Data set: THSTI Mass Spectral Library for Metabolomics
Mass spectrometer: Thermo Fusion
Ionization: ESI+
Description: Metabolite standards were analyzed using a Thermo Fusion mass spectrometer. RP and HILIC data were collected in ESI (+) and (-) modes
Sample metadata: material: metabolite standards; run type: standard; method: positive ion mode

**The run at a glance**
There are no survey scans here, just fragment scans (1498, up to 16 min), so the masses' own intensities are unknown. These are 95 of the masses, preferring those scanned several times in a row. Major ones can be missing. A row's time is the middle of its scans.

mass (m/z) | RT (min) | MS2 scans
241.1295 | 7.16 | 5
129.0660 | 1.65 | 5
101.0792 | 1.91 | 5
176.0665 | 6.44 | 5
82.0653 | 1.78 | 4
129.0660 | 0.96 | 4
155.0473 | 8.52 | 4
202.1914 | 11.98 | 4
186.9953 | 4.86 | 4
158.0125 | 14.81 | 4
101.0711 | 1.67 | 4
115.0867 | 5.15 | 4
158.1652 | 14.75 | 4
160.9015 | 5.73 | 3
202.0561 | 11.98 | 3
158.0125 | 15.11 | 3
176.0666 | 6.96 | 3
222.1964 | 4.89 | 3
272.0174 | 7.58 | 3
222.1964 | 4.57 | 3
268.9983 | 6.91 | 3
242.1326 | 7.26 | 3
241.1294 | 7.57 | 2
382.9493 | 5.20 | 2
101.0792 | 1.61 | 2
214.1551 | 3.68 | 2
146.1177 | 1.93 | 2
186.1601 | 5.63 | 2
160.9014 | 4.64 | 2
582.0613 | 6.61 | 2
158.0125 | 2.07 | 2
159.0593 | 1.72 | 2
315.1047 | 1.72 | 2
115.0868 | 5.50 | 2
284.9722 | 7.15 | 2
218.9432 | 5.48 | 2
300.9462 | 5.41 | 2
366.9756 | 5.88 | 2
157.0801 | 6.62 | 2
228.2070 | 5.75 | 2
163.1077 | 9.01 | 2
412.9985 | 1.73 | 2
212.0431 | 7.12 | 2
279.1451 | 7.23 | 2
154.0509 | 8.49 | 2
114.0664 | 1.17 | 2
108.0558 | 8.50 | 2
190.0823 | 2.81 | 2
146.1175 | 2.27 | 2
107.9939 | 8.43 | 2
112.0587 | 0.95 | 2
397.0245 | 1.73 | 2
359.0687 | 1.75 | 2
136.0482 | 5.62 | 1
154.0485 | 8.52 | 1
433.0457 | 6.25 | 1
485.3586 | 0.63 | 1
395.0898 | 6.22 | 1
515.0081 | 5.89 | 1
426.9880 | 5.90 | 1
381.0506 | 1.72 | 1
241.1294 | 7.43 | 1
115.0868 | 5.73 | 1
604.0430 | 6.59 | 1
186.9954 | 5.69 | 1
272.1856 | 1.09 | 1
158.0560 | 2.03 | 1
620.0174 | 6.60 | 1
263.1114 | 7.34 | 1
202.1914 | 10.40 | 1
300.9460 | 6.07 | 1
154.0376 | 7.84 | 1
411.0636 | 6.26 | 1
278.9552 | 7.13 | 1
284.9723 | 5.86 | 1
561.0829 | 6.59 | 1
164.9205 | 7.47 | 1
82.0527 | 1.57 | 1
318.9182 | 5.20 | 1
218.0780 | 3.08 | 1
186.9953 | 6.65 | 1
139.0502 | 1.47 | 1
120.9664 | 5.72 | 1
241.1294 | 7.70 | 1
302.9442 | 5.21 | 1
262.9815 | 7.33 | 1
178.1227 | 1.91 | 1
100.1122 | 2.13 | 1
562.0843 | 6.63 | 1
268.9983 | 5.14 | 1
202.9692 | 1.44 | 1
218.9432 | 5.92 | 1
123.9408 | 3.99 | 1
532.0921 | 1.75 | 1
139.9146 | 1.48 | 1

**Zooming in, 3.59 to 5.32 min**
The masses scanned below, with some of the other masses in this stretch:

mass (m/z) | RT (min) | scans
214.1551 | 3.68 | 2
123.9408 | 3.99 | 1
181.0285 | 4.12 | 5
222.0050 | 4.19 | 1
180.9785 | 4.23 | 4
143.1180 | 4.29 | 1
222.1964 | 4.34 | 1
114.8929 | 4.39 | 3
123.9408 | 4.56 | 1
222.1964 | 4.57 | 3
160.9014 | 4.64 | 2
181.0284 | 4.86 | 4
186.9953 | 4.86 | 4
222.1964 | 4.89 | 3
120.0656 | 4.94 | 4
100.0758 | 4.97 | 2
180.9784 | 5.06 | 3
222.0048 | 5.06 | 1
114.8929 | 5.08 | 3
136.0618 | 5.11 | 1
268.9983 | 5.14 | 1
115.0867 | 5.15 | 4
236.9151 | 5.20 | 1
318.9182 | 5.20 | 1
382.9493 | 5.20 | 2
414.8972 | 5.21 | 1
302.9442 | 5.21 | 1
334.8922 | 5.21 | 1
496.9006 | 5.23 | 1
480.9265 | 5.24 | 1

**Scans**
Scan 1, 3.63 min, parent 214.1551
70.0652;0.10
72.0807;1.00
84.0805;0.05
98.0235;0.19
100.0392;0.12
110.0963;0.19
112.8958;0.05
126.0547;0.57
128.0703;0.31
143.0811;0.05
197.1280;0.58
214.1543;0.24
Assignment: Likely formula C10H19N3O2 ([M+H]+, ion C10H20N3O2+). (p = 0.88).
Peaks:
70.0652 C4H8N+
72.0807 C4H10N+
84.0805 C5H10N+
98.0235 C4H4NO2+
100.0392 C4H6NO2+
110.0963 C7H12N+
126.0547 C6H8NO2+ loss of C4H12N2
128.0703 C6H10NO2+ loss of C4H10N2
143.0811 C6H11N2O2+ loss of C4H9N
197.1280 C10H17N2O2+ loss of NH3
214.1543 C10H20N3O2+ precursor

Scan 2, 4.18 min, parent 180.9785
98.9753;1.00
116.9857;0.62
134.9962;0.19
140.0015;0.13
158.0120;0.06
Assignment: Likely inorganic or metal-containing ion. (p = 0.80)

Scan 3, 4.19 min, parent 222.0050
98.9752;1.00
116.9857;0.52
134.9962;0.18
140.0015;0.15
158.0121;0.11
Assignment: Likely calcium adduct ion: CaC6H9NO4Na+. (p = 0.94)

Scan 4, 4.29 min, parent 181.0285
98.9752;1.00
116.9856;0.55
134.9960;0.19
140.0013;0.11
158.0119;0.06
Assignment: Likely calcium adduct ion: CaC6H9N2O2+. (p = 0.89)

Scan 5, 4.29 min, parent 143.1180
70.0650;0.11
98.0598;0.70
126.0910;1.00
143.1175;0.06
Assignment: Likely 1-(3-aminopropyl)pyrrolidin-2-one, NCCCN1CCCC1=O (C7H14N2O, [M+H]+). (p = 0.77). Likely class: Pyrrolidines.
Chance of each structure for C7H14N2O [M+H]+:
0.77 1-(3-aminopropyl)pyrrolidin-2-one, NCCCN1CCCC1=O
0.23 none of these
Peaks:
70.0650 C4H8N+ pyrrolinium (proline/pyrrolidine immonium)
98.0598 C5H8NO+ loss of C2H7N
126.0910 C7H12NO+ loss of NH3
143.1175 C7H15N2O+ precursor

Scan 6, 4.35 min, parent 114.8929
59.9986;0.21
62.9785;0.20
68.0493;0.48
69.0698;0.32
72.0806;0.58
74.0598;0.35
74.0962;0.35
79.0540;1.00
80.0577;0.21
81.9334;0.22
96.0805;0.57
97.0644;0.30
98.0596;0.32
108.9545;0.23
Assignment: No confident formula. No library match.

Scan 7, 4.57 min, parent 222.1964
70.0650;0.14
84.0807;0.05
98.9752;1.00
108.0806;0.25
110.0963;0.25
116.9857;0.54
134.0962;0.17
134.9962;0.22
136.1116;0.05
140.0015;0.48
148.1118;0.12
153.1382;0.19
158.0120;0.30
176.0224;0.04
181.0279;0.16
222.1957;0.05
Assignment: Ion formula probably C13H24N3+. This spectrum alone may not be enough to confirm it. Much of the strong signal is not assigned to this ion.

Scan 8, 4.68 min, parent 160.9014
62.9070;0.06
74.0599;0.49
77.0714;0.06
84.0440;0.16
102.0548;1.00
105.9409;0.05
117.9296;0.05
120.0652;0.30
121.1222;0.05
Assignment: No confident formula. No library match.

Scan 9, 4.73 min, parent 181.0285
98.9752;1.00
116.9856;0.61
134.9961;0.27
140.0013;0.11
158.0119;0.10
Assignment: Likely calcium adduct ion: CaC6H9N2O2+. (p = 0.89)

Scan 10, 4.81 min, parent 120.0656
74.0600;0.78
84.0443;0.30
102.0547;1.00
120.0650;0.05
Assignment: Tentatively threonine, CC(O)C(N)C(=O)O (C4H9NO3, [M+H]+). (p = 0.63). Likely class: Carboxylic acids and derivatives.
Chance of each structure for C4H9NO3 [M+H]+:
0.63 threonine, CC(O)C(N)C(=O)O
0.37 none of these
Peaks:
74.0600 C3H8NO+ loss of CH2O2
84.0443 C4H6NO+ loss of 2 H2O
102.0547 C4H8NO2+ loss of H2O
120.0650 C4H10NO3+ precursor

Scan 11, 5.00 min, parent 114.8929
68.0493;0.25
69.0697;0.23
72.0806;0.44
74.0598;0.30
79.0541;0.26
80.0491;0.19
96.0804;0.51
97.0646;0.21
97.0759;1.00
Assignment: No confident formula. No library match.

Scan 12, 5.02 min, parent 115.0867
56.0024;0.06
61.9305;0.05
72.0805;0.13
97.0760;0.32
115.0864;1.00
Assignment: Likely formula C5H10N2O ([M+H]+, ion C5H11N2O+). (p = 0.90).
Peaks:
72.0805 C4H10N+ loss of HNCO
97.0760 C5H9N2+ loss of H2O
115.0864 C5H11N2O+ precursor

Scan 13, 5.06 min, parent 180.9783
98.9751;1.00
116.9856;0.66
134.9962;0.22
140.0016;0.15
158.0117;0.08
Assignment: Likely inorganic or metal-containing ion. (p = 0.80)

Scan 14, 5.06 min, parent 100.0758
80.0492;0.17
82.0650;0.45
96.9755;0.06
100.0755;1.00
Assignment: Ion formula C5H10NO+; adduct and structure open. (p = 0.99).
Peaks:
82.0650 C5H8N+ loss of H2O
100.0755 C5H10NO+ precursor

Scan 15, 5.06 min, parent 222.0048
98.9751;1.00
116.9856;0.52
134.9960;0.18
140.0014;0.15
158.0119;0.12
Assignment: Likely calcium adduct ion: CaC6H9NO4Na+. (p = 0.94)

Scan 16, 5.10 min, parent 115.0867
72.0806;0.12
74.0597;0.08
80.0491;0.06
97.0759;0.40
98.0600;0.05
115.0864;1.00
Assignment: Likely formula C5H10N2O ([M+H]+, ion C5H11N2O+). (p = 0.96).
Peaks:
72.0806 C4H10N+ loss of HNCO
74.0597 C3H8NO+ loss of C2H3N
80.0491 C5H6N+ loss of H2O + NH3
97.0759 C5H9N2+ loss of H2O
98.0600 C5H8NO+ loss of NH3
115.0864 C5H11N2O+ precursor

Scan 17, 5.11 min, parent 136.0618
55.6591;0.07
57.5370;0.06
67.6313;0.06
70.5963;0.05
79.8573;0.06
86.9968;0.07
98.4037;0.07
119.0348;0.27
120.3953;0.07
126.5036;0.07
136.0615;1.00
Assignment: Ion formula C5H6N5+; adduct and structure open. A better scan would help confirm this.

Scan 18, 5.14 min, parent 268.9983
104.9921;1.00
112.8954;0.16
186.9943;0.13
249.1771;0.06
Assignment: Likely salt cluster ion: C6H9O6Na4+. (p = 0.97)

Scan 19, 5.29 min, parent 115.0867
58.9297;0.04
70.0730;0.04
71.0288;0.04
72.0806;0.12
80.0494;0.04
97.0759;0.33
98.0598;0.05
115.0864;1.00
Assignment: Likely formula C5H10N2O ([M+H]+, ion C5H11N2O+). (p = 0.93).
Peaks:
72.0806 C4H10N+ loss of HNCO
80.0494 C5H6N+ loss of H2O + NH3
97.0759 C5H9N2+ loss of H2O
98.0598 C5H8NO+ loss of NH3
115.0864 C5H11N2O+ precursor

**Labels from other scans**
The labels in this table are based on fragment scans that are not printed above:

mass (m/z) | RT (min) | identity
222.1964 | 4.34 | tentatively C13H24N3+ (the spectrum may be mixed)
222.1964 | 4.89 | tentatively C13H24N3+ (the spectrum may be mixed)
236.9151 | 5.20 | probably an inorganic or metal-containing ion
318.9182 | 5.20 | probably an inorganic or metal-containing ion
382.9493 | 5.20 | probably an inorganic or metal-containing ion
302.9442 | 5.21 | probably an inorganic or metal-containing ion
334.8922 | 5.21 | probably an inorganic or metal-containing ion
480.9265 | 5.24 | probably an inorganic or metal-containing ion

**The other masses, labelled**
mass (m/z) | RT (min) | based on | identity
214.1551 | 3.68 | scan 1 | probably C10H19N3O2 [M+H]+
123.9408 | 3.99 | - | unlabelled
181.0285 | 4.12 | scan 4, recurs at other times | probably a calcium adduct ion (perhaps background, or a peak's tail)
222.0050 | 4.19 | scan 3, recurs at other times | probably a calcium adduct ion (perhaps background, or a peak's tail)
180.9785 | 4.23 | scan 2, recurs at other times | probably an inorganic or metal-containing ion (perhaps background, or a peak's tail)
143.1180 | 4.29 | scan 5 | likely 1-(3-aminopropyl)pyrrolidin-2-one, C7H14N2O [M+H]+
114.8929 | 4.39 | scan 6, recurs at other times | unlabelled (perhaps background, or a peak's tail)
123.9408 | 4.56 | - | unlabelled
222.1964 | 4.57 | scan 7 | tentatively C13H24N3+ (the spectrum may be mixed)
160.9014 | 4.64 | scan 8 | unlabelled
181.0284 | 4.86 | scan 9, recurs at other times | probably a calcium adduct ion (perhaps background, or a peak's tail)
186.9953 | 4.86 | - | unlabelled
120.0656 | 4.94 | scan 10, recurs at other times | tentatively threonine, C4H9NO3 [M+H]+ (perhaps background, or a peak's tail)
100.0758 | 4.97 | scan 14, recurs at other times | C5H10NO+ (perhaps background, or a peak's tail)
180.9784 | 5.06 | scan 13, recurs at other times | probably an inorganic or metal-containing ion (perhaps background, or a peak's tail)
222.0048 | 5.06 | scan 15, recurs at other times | probably a calcium adduct ion (perhaps background, or a peak's tail)
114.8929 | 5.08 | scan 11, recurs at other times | unlabelled (perhaps background, or a peak's tail)
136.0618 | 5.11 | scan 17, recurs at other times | probably C5H6N5+ (perhaps background, or a peak's tail)
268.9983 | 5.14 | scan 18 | probably a salt cluster ion
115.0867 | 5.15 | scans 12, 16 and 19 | probably C5H10N2O [M+H]+
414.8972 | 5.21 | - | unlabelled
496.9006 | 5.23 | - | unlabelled